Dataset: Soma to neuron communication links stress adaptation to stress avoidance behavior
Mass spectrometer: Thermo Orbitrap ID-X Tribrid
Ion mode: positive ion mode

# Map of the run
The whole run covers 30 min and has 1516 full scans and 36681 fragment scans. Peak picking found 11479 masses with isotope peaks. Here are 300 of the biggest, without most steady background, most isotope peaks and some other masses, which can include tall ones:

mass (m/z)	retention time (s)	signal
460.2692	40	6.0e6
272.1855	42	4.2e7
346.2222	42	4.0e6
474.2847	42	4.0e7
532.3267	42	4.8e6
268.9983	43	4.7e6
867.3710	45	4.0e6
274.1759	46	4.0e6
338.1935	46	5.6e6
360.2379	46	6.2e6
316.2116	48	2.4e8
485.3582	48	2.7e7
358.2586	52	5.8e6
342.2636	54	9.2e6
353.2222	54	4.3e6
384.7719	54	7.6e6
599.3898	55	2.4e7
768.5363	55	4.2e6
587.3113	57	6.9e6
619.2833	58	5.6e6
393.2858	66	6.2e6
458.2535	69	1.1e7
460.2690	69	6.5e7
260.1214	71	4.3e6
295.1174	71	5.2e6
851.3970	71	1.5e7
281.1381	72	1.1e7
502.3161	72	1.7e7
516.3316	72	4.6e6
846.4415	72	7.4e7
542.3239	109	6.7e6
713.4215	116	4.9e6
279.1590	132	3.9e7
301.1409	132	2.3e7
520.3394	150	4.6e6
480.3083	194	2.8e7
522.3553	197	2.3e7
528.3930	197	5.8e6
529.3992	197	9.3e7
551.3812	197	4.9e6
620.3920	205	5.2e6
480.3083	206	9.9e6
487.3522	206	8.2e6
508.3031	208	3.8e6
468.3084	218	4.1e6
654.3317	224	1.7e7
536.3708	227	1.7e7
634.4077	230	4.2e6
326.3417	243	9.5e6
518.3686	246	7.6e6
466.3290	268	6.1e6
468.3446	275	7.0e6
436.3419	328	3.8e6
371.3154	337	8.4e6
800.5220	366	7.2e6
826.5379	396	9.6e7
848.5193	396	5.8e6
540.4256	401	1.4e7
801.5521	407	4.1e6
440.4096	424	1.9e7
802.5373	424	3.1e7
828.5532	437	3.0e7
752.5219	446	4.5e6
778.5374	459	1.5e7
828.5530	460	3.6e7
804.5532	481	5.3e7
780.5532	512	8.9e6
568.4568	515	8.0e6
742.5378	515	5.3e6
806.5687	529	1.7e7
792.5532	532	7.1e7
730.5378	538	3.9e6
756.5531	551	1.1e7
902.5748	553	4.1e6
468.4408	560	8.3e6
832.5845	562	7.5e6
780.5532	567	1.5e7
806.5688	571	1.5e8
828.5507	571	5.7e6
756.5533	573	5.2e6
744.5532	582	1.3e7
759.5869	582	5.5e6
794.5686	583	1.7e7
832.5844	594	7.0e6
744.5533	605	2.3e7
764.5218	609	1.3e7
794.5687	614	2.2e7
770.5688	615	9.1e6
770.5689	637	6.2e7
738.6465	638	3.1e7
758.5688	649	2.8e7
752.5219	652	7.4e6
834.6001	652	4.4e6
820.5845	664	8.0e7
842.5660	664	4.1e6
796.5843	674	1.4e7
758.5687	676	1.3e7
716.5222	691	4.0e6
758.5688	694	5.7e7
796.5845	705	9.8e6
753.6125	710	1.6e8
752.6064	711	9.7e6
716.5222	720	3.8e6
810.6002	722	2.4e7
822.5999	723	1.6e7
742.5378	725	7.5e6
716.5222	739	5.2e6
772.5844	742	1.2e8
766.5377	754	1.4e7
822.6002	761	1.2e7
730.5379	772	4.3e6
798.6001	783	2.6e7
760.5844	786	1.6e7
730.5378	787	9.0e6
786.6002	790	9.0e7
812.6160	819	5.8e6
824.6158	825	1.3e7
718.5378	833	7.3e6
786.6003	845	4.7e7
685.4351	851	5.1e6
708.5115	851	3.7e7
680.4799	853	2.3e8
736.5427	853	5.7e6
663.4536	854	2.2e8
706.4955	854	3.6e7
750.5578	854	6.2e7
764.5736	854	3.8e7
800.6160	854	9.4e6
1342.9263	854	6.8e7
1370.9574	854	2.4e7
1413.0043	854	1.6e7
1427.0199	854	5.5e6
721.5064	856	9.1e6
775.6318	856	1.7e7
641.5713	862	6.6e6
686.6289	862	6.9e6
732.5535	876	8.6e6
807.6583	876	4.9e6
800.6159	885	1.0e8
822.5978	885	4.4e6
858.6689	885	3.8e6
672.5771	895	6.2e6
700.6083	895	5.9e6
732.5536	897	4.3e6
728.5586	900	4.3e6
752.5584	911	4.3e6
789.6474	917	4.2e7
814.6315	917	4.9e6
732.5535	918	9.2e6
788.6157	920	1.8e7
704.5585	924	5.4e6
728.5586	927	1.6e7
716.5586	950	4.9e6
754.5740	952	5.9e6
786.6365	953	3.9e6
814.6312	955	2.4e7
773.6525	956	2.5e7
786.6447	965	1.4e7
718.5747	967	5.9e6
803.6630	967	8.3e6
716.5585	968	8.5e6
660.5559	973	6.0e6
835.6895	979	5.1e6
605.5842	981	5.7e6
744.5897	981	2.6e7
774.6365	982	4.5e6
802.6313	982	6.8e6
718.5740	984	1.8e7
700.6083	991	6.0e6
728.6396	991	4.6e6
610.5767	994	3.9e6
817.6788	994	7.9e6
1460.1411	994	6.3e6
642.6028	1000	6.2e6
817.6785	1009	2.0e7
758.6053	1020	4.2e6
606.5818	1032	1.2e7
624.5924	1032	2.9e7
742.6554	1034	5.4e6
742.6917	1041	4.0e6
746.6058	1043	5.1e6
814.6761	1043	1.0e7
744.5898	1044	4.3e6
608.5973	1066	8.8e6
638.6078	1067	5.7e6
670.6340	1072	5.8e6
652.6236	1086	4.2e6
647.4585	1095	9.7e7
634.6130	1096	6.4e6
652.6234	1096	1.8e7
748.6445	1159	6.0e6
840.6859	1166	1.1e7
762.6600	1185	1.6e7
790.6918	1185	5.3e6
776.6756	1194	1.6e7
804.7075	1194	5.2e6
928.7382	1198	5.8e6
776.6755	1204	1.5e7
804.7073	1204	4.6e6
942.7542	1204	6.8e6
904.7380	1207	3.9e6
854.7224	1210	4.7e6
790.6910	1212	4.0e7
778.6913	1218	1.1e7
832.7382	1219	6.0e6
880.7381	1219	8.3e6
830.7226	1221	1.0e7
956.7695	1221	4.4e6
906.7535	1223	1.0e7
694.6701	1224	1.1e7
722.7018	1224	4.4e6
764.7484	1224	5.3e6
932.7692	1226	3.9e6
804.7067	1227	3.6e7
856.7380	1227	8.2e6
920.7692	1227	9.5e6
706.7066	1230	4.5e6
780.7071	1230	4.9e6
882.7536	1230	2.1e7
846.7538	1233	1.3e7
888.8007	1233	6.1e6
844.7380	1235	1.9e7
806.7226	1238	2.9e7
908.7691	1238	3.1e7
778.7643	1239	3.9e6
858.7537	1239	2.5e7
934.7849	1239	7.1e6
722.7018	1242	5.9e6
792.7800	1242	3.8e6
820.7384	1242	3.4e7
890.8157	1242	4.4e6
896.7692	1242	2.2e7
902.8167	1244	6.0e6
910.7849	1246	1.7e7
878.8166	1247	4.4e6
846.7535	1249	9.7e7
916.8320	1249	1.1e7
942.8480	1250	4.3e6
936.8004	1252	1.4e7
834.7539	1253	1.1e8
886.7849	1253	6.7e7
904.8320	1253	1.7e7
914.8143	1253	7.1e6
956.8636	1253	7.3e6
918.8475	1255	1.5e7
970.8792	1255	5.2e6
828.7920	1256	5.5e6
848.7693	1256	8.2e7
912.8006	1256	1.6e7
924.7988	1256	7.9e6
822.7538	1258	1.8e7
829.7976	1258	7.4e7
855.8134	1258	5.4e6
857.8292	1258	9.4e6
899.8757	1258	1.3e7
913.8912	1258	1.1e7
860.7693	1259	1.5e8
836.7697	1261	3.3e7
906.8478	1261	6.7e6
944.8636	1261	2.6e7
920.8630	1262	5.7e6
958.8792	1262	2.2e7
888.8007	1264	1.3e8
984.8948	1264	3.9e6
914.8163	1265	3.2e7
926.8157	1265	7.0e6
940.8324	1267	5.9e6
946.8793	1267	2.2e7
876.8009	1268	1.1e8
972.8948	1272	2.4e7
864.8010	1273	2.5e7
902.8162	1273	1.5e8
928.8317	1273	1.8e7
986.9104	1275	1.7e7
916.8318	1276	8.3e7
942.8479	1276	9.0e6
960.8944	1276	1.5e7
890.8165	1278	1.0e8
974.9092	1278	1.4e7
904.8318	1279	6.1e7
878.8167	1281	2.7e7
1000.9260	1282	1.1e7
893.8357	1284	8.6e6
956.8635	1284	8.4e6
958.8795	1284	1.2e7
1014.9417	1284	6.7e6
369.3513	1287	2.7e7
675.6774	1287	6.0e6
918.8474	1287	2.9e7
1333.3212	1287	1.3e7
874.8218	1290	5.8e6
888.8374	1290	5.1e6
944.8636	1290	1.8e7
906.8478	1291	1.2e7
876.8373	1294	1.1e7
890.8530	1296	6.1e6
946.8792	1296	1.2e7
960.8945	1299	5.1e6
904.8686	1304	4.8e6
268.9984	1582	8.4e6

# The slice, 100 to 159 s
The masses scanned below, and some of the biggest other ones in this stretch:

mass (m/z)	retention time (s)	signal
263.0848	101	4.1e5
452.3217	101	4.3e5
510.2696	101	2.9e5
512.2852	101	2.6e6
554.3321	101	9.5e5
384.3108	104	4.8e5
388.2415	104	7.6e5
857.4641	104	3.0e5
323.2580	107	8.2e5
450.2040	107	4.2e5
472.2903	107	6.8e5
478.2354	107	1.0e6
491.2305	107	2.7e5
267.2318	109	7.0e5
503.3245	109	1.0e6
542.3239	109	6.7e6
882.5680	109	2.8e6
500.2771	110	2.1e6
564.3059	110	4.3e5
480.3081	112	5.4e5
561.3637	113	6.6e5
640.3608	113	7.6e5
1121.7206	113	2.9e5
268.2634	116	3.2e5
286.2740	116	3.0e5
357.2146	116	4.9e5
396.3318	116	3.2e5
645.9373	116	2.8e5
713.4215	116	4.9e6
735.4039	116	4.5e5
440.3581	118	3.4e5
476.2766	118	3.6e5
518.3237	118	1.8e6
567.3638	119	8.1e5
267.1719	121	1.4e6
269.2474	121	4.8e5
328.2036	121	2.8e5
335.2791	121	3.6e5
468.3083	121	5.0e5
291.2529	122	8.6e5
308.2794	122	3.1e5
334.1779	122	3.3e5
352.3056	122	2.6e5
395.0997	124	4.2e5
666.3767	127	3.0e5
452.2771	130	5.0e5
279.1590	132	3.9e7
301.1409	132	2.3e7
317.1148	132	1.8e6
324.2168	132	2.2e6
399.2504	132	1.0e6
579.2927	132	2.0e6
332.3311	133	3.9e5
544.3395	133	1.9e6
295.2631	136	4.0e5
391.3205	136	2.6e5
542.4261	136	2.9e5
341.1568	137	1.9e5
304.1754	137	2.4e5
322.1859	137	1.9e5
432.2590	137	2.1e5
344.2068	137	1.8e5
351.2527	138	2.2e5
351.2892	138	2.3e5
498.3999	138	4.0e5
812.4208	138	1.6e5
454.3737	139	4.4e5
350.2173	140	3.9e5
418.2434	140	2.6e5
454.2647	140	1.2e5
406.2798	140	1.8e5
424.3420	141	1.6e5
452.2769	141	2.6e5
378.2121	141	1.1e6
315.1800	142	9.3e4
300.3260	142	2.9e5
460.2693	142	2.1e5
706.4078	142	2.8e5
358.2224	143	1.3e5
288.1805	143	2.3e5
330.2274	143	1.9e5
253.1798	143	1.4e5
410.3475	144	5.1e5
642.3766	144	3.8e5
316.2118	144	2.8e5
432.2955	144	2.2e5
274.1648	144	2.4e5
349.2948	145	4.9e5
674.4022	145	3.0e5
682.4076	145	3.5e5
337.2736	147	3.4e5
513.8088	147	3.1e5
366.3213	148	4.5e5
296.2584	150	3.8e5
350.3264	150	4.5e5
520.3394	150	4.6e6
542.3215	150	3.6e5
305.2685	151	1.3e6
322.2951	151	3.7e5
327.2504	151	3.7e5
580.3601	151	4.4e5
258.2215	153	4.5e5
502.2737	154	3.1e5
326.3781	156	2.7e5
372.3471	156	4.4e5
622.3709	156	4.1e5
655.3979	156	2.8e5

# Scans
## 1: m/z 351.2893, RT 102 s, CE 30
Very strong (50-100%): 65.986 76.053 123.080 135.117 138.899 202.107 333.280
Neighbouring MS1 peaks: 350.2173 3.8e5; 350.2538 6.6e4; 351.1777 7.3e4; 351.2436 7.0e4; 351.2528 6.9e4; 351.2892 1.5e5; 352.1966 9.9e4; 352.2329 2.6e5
Tentative composition C22H39O3+. The spectrum may be mixed.

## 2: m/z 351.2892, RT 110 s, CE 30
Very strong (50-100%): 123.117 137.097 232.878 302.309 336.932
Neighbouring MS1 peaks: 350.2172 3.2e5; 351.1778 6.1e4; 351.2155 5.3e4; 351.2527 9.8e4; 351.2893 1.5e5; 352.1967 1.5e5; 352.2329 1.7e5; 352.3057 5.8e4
Tentative composition C22H39O3+. Some main peaks are unassigned, so the spectrum may be mixed. The spectrum may be mixed.

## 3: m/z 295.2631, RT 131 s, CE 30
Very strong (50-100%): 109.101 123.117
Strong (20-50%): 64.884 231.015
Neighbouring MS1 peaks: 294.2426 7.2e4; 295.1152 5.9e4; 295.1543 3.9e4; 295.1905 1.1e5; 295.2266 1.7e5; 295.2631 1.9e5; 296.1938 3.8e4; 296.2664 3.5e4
The ion is C19H35O2+. (p = 0.96).
Peak formulas, by exact mass: 123.117: C9H15+; 109.101: C8H13+

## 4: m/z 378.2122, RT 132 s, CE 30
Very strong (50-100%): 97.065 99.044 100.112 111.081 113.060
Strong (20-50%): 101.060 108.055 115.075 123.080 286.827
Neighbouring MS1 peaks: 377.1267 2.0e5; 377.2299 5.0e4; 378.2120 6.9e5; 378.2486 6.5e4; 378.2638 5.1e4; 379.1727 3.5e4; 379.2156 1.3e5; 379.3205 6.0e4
The ion is C17H32NO8+. (p = 0.98).
Peak formulas, by exact mass: 123.080: C8H11O+; 115.075: C6H11O2+; 113.060: C6H9O2+; 111.081: C7H11O+; 101.060: C5H9O2+; 99.044: C5H7O2+; 97.065: C6H9O+

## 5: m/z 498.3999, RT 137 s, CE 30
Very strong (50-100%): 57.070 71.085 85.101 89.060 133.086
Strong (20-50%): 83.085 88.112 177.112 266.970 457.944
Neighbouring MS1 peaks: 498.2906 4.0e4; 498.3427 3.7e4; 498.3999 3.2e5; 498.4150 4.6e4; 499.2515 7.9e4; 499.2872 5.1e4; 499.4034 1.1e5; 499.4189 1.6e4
Tentative composition C25H56NO8+. (p = 0.85). Class: Organooxygen compounds.
Peak formulas, by exact mass: 177.112: C8H17O4+; 133.086: C6H13O3+; 89.060: C4H9O2+; 85.101: C6H13+; 83.085: C6H11+; 71.085: C5H11+; 57.070: C4H9+

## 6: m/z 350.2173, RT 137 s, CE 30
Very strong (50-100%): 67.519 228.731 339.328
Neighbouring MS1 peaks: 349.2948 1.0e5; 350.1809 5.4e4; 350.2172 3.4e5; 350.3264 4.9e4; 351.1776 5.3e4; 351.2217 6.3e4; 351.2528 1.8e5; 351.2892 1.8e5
The ion is C16H32NO7+. A better scan would help confirm this. Some main peaks are unassigned, so the spectrum may be mixed.

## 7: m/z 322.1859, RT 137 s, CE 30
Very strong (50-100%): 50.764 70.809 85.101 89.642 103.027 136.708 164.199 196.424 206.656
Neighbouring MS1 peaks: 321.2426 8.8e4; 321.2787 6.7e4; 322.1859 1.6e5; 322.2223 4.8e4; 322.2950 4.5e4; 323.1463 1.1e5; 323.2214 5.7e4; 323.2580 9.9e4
Tentative composition C14H28NO7+. Another ion of the same compound would help confirm this. Some main peaks are unassigned, so the spectrum may be mixed.

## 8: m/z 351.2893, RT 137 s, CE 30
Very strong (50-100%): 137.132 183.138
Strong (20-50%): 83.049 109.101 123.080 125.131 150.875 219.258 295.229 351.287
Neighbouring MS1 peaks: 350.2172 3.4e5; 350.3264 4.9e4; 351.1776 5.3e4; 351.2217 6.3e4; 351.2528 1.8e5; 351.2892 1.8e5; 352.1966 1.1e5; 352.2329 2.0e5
Tentative composition C22H39O3+. A better scan would help confirm this. (p = 0.80) The spectrum may be mixed.
Peak formulas, by exact mass: 351.287: C22H39O3+ (precursor); 183.138: C11H19O2+; 137.132: C10H17+; 123.080: C8H11O+; 109.101: C8H13+; 83.049: C5H7O+

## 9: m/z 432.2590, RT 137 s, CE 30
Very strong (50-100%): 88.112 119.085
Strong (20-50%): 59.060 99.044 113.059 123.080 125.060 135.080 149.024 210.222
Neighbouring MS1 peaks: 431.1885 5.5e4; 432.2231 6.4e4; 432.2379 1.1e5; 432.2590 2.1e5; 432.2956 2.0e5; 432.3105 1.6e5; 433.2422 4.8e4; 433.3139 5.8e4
Tentative composition C21H38NO8+. This spectrum alone may not be enough to confirm it. (p = 0.53) The spectrum may be mixed.
Peak formulas, by exact mass: 210.222: C14H28N+; 149.024: C8H5O3+; 135.080: C9H11O+; 125.060: C7H9O2+; 123.080: C8H11O+; 119.085: C9H11+; 113.059: C6H9O2+; 99.044: C5H7O2+

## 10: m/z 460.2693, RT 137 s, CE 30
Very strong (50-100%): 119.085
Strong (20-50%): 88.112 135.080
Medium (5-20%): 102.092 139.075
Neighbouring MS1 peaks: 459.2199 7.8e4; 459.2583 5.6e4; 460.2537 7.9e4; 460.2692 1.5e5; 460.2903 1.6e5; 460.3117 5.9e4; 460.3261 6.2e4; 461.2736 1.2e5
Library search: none. No formula scored well. By mass alone: 135.080 C9H11O+, 119.085 C9H11+, 102.092 C5H12NO+, 88.112 C5H14N+. The spectrum may be mixed.

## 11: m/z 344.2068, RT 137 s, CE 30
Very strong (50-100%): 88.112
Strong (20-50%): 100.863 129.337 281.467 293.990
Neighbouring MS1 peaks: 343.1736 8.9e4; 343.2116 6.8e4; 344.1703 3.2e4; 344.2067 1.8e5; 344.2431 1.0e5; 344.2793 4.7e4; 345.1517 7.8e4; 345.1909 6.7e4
Tentative composition C17H30NO6+. Another ion of the same compound would help confirm this. Some main peaks are unassigned, so the spectrum may be mixed. The spectrum may be mixed.

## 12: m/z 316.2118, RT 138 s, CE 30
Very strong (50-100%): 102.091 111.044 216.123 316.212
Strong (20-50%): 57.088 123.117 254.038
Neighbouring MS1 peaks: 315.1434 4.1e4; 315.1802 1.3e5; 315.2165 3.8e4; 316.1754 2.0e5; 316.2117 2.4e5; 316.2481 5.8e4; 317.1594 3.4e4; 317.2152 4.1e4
[M+H]+ of C16H29NO5; best candidate, uncertain: COC(=O)CCC(=O)OCCN1C(C)(C)CC(O)CC1(C)C. (p = 0.53) The spectrum may be mixed.
Possible structures for C16H29NO5 [M+H]+ (probability): COC(=O)CCC(=O)OCCN1C(C)(C)CC(O)CC1(C)C, p=0.53; none of these, p=0.47
Peak formulas, by exact mass: 316.212: C16H30NO5+ (precursor); 216.123: C10H18NO4+; 123.117: C9H15+; 111.044: C6H7O2+; 102.091: C5H12NO+

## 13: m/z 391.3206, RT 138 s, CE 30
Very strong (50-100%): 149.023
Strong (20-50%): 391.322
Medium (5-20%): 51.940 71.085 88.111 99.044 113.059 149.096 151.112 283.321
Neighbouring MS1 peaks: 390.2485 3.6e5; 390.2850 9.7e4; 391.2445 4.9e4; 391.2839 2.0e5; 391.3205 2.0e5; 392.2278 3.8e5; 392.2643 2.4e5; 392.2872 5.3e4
The ion is C25H43O3+. A better scan would help confirm this. The spectrum may be mixed.

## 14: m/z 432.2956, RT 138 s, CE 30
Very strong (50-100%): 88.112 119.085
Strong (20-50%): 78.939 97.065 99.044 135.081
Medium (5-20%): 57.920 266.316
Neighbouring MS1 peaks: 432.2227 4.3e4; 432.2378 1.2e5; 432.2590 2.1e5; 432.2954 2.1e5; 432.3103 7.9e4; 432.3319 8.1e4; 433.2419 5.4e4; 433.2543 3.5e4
Tentative composition C22H42NO7+. A better scan would help confirm this. (p = 0.71) The spectrum may be mixed.
Peak formulas, by exact mass: 135.081: C9H11O+; 119.085: C9H11+; 99.044: C5H7O2+; 97.065: C6H9O+; 88.112: C5H14N+

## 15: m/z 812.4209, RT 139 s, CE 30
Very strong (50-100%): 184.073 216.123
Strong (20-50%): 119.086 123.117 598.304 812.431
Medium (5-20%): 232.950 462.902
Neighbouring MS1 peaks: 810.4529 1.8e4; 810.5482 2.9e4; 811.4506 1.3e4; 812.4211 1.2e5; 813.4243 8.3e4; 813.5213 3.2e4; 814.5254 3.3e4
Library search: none. No formula scored well. By mass alone: 123.117 C9H15+, 119.086 C9H11+.

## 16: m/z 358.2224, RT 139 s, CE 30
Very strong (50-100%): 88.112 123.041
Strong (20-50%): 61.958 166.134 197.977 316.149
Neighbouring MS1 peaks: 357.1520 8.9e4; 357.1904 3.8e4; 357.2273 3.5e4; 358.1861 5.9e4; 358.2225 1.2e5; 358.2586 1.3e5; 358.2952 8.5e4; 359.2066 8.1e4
Tentative composition C18H32NO6+. Another ion of the same compound would help confirm this. Some main peaks are unassigned, so the spectrum may be mixed. The spectrum may be mixed.

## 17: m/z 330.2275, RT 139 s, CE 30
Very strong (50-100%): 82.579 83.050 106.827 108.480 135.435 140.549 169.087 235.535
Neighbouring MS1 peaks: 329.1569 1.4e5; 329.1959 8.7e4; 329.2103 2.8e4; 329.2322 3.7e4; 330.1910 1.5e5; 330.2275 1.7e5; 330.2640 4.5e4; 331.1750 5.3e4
Tentative composition C17H32NO5+. A better scan would help confirm this. Some main peaks are unassigned, so the spectrum may be mixed. The spectrum may be mixed.

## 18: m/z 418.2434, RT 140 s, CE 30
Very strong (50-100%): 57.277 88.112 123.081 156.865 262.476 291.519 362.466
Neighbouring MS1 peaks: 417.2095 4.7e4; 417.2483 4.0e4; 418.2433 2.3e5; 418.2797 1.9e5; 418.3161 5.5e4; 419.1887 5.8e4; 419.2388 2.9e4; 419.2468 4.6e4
Tentative composition C20H36NO8+. A better scan would help confirm this. Some main peaks are unassigned, so the spectrum may be mixed. The spectrum may be mixed.

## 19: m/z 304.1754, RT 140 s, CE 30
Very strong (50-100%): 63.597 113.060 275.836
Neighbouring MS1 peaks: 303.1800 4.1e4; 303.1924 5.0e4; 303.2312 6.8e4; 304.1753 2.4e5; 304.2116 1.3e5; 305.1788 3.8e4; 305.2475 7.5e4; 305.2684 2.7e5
Tentative composition C14H26NO6+. A better scan would help confirm this. Some main peaks are unassigned, so the spectrum may be mixed.

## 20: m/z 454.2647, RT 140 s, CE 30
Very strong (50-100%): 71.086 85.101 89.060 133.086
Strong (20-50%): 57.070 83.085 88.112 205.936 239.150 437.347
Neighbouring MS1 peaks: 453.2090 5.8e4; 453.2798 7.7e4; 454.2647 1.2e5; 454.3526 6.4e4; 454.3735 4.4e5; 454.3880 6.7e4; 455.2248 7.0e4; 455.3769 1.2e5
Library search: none. No formula scored well. By mass alone: 89.060 C4H9O2+, 88.112 C5H14N+, 85.101 C6H13+, 83.085 C6H11+, 71.086 C5H11+, 57.070 C4H9+. Possible markers: 89.060 (polyethylene glycol unit). The spectrum may be mixed.

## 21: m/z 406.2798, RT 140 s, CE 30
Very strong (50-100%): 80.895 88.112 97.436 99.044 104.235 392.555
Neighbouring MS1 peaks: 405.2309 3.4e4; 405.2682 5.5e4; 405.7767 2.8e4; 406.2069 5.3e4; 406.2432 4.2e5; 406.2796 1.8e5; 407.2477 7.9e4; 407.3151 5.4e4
Tentative composition C20H40NO7+. A better scan would help confirm this. Some main peaks are unassigned, so the spectrum may be mixed. The spectrum may be mixed.

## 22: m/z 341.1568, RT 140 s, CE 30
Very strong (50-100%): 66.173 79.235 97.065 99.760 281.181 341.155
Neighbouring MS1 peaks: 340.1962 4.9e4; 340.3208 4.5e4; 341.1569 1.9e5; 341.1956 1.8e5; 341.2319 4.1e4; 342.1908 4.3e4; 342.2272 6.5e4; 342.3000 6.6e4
Tentative composition C15H26NaO7+. Another ion of the same compound would help confirm this. Some main peaks are unassigned, so the spectrum may be mixed. The spectrum may be mixed.

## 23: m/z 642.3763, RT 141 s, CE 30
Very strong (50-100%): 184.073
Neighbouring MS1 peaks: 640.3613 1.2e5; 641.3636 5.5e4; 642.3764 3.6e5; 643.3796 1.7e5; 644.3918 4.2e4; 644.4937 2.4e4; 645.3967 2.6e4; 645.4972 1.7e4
Tentative composition C33H57NO9P+.
Peak formulas, by exact mass: 184.073: C5H15NO4P+

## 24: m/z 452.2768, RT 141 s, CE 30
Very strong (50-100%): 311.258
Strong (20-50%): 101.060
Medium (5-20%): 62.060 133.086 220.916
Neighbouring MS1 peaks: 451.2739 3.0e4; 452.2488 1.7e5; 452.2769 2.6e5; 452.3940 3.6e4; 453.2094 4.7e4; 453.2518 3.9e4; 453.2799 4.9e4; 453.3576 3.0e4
Likely the lipid LPE 16:1 (C21H42NO7P, [M+H]+). (p = 0.72) The spectrum may be mixed.
Peak formulas, by exact mass: 311.258: C19H35O3+; 133.086: C6H13O3+; 101.060: C5H9O2+; 62.060: C2H8NO+

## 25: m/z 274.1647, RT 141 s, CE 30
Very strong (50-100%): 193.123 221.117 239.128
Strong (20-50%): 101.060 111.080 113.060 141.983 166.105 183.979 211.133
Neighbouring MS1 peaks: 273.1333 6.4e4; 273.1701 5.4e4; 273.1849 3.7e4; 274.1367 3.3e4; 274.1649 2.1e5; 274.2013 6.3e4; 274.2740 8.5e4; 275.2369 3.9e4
Likely formula C13H20O5 ([M+NH4]+, ion C13H24NO5+).

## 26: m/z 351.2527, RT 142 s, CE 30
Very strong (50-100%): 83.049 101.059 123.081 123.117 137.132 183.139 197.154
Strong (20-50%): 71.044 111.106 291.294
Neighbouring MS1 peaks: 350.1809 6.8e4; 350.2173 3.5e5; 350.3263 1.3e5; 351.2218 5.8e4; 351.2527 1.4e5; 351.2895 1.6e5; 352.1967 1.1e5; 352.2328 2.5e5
Tentative composition C21H35O4+. (p = 0.84) The spectrum may be mixed.
Peak formulas, by exact mass: 197.154: C12H21O2+; 137.132: C10H17+; 123.117: C9H15+; 123.081: C8H11O+; 101.059: C5H9O2+; 83.049: C5H7O+

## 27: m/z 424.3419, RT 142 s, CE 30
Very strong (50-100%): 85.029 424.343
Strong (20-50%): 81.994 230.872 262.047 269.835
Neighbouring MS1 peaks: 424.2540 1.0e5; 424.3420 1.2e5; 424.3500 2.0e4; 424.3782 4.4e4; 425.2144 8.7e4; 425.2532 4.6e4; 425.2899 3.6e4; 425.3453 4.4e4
Tentative composition C25H46NO4+. A better scan would help confirm this. The spectrum may be mixed.

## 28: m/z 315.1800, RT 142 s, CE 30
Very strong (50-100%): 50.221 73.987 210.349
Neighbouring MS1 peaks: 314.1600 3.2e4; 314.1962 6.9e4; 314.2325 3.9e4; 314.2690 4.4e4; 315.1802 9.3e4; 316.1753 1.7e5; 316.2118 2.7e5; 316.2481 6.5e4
Tentative composition C16H27O6+. Another ion of the same compound would help confirm this. Some main peaks are unassigned, so the spectrum may be mixed. The spectrum may be mixed.

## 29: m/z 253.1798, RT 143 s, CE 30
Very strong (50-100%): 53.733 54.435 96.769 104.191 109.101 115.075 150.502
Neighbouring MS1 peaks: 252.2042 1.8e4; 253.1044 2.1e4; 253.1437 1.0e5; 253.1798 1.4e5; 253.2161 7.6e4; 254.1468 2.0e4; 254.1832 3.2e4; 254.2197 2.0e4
The ion is C15H25O3+. Some main peaks are unassigned, so the spectrum may be mixed. The spectrum may be mixed.

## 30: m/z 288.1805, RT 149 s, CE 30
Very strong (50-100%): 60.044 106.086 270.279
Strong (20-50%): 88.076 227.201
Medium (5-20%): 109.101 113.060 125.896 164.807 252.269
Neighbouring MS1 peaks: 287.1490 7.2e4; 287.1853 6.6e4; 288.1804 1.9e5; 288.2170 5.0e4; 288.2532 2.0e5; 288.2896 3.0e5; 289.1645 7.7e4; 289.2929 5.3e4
Tentative composition C14H26NO5+. (p = 0.76) The spectrum may be mixed.
Peak formulas, by exact mass: 113.060: C6H9O2+; 109.101: C8H13+; 106.086: C4H12NO2+; 88.076: C4H10NO+; 60.044: C2H6NO+

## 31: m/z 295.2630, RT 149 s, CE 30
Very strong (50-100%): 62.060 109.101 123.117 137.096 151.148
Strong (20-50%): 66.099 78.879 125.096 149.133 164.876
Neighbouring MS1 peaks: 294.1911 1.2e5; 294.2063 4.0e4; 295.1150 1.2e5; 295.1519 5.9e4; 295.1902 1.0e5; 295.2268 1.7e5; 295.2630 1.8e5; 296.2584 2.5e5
Tentative composition C19H35O2+. (p = 0.82) The spectrum may be mixed.
Possible structures for C19H34O2 [M+H]+ (probability): methyl (2E,4E,6S)-4,6-dimethylhexadeca-2,4-dienoate, CCCCCCCCCCC(C)C=C(C)C=CC(=O)OC, p=0.16; CCC(C)(C)C(=O)OC1(C(C)(C)C)CC2CCC1C2(C)C, p=0.03; none of these, p=0.81
Peak formulas, by exact mass: 151.148: C11H19+; 149.133: C11H17+; 137.096: C9H13O+; 125.096: C8H13O+; 123.117: C9H15+; 109.101: C8H13+

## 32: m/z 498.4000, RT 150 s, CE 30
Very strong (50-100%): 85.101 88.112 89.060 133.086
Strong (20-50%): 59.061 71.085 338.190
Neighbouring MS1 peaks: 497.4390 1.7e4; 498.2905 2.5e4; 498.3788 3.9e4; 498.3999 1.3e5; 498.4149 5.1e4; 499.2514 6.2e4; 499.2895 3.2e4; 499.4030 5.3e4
Tentative composition C25H56NO8+. (p = 0.85). Class: Organooxygen compounds.
Peak formulas, by exact mass: 133.086: C6H13O3+; 89.060: C4H9O2+; 85.101: C6H13+; 71.085: C5H11+

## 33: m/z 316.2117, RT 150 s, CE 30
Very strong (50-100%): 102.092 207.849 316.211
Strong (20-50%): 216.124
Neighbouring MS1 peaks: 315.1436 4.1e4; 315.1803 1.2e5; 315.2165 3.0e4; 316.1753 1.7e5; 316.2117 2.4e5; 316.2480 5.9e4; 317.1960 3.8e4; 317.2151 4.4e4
Tentative composition C16H30NO5+. The spectrum may be mixed.

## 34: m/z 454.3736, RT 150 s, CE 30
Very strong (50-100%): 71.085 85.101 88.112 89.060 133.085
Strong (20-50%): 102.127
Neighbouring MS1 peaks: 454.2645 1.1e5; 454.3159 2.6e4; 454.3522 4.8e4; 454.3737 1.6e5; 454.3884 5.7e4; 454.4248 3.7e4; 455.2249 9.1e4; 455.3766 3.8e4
Tentative composition C23H52NO7+. (p = 0.80) The spectrum may be mixed.
Peak formulas, by exact mass: 133.085: C6H13O3+; 89.060: C4H9O2+; 85.101: C6H13+; 71.085: C5H11+

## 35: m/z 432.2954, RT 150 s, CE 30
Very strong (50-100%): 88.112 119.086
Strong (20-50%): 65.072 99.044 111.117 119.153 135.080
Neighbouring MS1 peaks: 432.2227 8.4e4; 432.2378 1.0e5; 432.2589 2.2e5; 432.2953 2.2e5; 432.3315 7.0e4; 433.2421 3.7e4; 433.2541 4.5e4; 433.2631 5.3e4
Tentative composition C22H42NO7+. A better scan would help confirm this. (p = 0.71) The spectrum may be mixed.
Peak formulas, by exact mass: 135.080: C9H11O+; 119.086: C9H11+; 111.117: C8H15+; 99.044: C5H7O2+; 88.112: C5H14N+

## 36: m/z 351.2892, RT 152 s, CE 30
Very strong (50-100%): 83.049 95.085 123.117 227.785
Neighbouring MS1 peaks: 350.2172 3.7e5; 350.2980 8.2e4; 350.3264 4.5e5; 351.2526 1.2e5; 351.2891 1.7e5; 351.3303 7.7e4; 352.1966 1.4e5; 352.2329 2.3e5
The ion is C22H39O3+. (p = 0.93).
Possible structures for C22H38O3 [M+H]+ (probability): COC(=O)C1(C)CCCC2(C)C3CC(CO)C(C(C)C)CC3CCC12, p=0.13; CC(=O)OCC1CCOC2(C)CCC3C(C)(C)CCCC3(C)C2CC1, p=0.05; 1-oxacyclotricos-20-ene-2,23-dione, O=C1CC=CCCCCCCCCCCCCCCCCCC(=O)O1, p=0.03; none of these, p=0.79
Peak formulas, by exact mass: 123.117: C9H15+; 95.085: C7H11+; 83.049: C5H7O+

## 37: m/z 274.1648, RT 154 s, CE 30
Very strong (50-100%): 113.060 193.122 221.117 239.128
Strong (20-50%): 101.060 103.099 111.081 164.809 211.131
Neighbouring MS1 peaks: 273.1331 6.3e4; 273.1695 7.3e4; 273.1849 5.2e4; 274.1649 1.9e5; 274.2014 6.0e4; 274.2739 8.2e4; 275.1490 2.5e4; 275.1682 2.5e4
The ion is C13H24NO5+. (p = 0.99).
Peak formulas, by exact mass: 239.128: C13H19O4+; 221.117: C13H17O3+; 193.122: C12H17O2+; 113.060: C6H9O2+; 111.081: C7H11O+; 101.060: C5H9O2+

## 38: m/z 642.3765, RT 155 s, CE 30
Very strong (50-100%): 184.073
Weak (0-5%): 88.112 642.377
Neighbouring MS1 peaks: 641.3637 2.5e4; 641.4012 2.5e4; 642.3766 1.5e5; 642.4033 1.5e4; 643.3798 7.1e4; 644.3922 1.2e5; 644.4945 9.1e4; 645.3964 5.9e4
Tentative composition C33H57NO9P+. A better scan would help confirm this. (p = 0.71).
Peak formulas, by exact mass: 642.377: C33H57NO9P+ (precursor); 184.073: C5H15NO4P+; 88.112: C5H14N+

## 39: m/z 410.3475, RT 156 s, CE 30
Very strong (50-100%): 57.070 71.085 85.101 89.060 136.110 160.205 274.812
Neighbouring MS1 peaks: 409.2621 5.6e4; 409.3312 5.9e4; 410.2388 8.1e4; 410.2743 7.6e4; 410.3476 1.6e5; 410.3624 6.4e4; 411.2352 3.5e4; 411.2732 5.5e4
Likely formula C21H44O6 ([M+NH4]+, ion C21H48NO6+). (p = 0.72) Class: Organooxygen compounds. The spectrum may be mixed.
Possible structures for C21H44O6 [M+NH4]+ (probability): 2-[2-[2-[2-(2-undecoxyethoxy)ethoxy]ethoxy]ethoxy]ethanol, CCCCCCCCCCCOCCOCCOCCOCCOCCO, p=0.30; CCC(C)CCCCCCCOCCOCCOCCOCCOCCO, p=0.05; none of these, p=0.65
Peak formulas, by exact mass: 85.101: C6H13+; 71.085: C5H11+; 57.070: C4H9+

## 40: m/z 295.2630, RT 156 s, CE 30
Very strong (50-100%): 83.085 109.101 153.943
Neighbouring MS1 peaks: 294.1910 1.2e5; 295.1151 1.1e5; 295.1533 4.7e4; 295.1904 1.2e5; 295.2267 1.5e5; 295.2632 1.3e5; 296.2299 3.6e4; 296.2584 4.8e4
The ion is C19H35O2+. (p = 0.95).
Peak formulas, by exact mass: 109.101: C8H13+; 83.085: C6H11+

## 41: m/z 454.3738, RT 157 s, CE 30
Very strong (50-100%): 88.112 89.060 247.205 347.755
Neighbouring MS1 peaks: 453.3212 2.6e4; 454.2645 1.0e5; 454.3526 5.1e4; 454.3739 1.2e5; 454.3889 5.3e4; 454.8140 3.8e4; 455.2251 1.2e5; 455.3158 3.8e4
Tentative composition C23H52NO7+. A better scan would help confirm this. (p = 0.78) The spectrum may be mixed.
Peak formulas, by exact mass: 247.205: C17H27O+; 89.060: C4H9O2+

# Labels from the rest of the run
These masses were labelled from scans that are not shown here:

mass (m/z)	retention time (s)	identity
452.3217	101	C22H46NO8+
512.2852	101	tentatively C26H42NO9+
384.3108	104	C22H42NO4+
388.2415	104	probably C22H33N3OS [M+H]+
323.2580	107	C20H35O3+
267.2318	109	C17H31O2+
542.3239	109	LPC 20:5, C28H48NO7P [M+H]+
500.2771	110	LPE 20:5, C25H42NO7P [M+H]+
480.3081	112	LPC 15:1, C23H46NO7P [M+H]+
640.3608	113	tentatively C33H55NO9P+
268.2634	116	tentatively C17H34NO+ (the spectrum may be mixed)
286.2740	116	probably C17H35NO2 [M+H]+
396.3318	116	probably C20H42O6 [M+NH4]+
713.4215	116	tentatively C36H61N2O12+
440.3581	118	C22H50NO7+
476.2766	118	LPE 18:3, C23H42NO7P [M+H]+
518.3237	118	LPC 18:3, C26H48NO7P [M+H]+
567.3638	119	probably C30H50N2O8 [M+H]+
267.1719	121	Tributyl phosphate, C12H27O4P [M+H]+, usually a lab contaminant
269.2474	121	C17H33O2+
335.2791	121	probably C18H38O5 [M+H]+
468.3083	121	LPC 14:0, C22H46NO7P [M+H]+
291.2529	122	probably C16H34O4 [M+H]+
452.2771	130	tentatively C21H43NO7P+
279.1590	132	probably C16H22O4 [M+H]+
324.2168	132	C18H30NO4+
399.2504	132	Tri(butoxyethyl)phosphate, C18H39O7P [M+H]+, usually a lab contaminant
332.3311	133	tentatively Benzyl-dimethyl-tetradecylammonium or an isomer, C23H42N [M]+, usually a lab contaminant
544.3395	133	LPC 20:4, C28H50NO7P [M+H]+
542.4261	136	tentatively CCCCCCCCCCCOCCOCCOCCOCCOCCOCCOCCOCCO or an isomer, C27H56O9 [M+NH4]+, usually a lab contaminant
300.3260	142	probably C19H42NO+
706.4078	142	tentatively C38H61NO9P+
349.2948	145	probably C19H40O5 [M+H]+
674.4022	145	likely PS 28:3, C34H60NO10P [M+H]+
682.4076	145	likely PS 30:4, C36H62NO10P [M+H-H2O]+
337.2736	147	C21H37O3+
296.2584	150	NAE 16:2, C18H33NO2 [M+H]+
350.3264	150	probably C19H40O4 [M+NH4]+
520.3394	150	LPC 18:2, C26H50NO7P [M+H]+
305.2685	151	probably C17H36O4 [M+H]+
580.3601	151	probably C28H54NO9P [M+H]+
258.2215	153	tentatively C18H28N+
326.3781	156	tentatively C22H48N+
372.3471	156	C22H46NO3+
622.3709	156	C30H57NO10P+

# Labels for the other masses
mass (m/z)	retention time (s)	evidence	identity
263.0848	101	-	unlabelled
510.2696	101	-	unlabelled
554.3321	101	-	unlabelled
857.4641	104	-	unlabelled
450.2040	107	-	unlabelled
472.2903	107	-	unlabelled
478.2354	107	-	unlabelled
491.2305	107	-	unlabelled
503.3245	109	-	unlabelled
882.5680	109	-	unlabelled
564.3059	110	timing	probably [M+Na]+ of the molecule that gives 542.3239 (LPC 20:5)
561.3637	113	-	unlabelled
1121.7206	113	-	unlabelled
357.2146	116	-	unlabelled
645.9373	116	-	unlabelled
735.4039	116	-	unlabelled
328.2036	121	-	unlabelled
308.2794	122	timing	probably [M+NH4]+ of the molecule that gives 291.2529 (C16H34O4)
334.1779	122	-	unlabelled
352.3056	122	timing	probably [M+NH4]+ of the molecule that gives 335.2791 (C18H38O5)
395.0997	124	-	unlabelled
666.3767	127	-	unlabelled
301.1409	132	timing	probably [M+Na]+ of the molecule that gives 279.1590 (C16H22O4)
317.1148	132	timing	probably [M+K]+ of the molecule that gives 279.1590 (C16H22O4)
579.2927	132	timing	probably [2M+Na]+ of the molecule that gives 279.1590 (C16H22O4)
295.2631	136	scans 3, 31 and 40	C19H35O2+
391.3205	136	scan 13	probably C25H43O3+ (the spectrum may be mixed)
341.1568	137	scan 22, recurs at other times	tentatively C15H26NaO7+ (the spectrum may be mixed) (perhaps background, or a peak's tail)
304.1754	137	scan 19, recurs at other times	tentatively C14H26NO6+ (the spectrum may be mixed) (perhaps background, or a peak's tail)
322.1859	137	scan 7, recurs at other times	tentatively C14H28NO7+ (the spectrum may be mixed) (perhaps background, or a peak's tail)
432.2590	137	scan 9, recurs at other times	tentatively C21H38NO8+ (the spectrum may be mixed) (perhaps background, or a peak's tail)
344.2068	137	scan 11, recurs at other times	tentatively C17H30NO6+ (the spectrum may be mixed) (perhaps background, or a peak's tail)
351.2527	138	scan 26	tentatively C21H35O4+ (the spectrum may be mixed)
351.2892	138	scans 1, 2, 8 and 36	tentatively C22H39O3+ (the spectrum may be mixed)
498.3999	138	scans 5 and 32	tentatively C25H56NO8+
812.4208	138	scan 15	unlabelled
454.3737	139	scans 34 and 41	tentatively C23H52NO7+ (the spectrum may be mixed)
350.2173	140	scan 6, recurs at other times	probably C16H32NO7+ (the spectrum may be mixed) (perhaps background, or a peak's tail)
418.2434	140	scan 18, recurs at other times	tentatively C20H36NO8+ (the spectrum may be mixed) (perhaps background, or a peak's tail)
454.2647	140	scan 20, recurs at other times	unlabelled (perhaps background, or a peak's tail)
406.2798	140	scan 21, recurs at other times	tentatively C20H40NO7+ (the spectrum may be mixed) (perhaps background, or a peak's tail)
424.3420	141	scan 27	tentatively C25H46NO4+ (the spectrum may be mixed)
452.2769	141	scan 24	likely LPE 16:1, C21H42NO7P [M+H]+ (the spectrum may be mixed)
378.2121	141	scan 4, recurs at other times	C17H32NO8+ (perhaps background, or a peak's tail)
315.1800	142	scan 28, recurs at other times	tentatively C16H27O6+ (the spectrum may be mixed) (perhaps background, or a peak's tail)
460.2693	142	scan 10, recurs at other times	unlabelled (perhaps background, or a peak's tail)
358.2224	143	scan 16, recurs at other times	tentatively C18H32NO6+ (the spectrum may be mixed) (perhaps background, or a peak's tail)
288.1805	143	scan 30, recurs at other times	tentatively C14H26NO5+ (the spectrum may be mixed) (perhaps background, or a peak's tail)
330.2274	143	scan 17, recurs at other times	tentatively C17H32NO5+ (the spectrum may be mixed) (perhaps background, or a peak's tail)
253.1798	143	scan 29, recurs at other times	probably C15H25O3+ (the spectrum may be mixed) (perhaps background, or a peak's tail)
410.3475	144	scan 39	probably C21H44O6 [M+NH4]+ (the spectrum may be mixed)
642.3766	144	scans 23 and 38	tentatively C33H57NO9P+
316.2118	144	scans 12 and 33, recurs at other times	tentatively COC(=O)CCC(=O)OCCN1C(C)(C)CC(O)CC1(C)C, C16H29NO5 [M+H]+ (the spectrum may be mixed), usually a lab contaminant (perhaps background, or a peak's tail)
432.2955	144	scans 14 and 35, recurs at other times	tentatively C22H42NO7+ (the spectrum may be mixed) (perhaps background, or a peak's tail)
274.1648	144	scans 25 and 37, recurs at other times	probably C13H20O5 [M+NH4]+ (perhaps background, or a peak's tail)
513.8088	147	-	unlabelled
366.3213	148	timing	probably [M+NH4]+ of the molecule that gives 349.2948 (C19H40O5)
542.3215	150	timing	probably [M+Na]+ of the molecule that gives 520.3394 (LPC 18:2)
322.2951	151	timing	probably [M+NH4]+ of the molecule that gives 305.2685 (C17H36O4)
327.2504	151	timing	probably [M+Na]+ of the molecule that gives 305.2685 (C17H36O4)
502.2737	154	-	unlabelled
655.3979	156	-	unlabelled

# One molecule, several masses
- At 109 s, 2 masses probably come from one molecule, LPC 20:5 (C28H48NO7P): 542.3239 [M+H]+ and 564.3059 [M+Na]+.
- At 121 s, 2 masses probably come from one molecule, C18H38O5: 335.2791 [M+H]+ and 352.3056 [M+NH4]+.
- At 122 s, 2 masses probably come from one molecule, C16H34O4: 291.2529 [M+H]+ and 308.2794 [M+NH4]+.
- At 132 s, 4 masses probably come from one molecule, C16H22O4: 279.1590 [M+H]+, 301.1409 [M+Na]+, 317.1148 [M+K]+ and 579.2927 [2M+Na]+.
- At 145 s, 2 masses probably come from one molecule, C19H40O5: 349.2948 [M+H]+ and 366.3213 [M+NH4]+.
- At 150 s, 2 masses probably come from one molecule, LPC 18:2 (C26H50NO7P): 520.3394 [M+H]+ and 542.3215 [M+Na]+.
- At 151 s, 3 masses probably come from one molecule, C17H36O4: 305.2685 [M+H]+, 327.2504 [M+Na]+ and 322.2951 [M+NH4]+.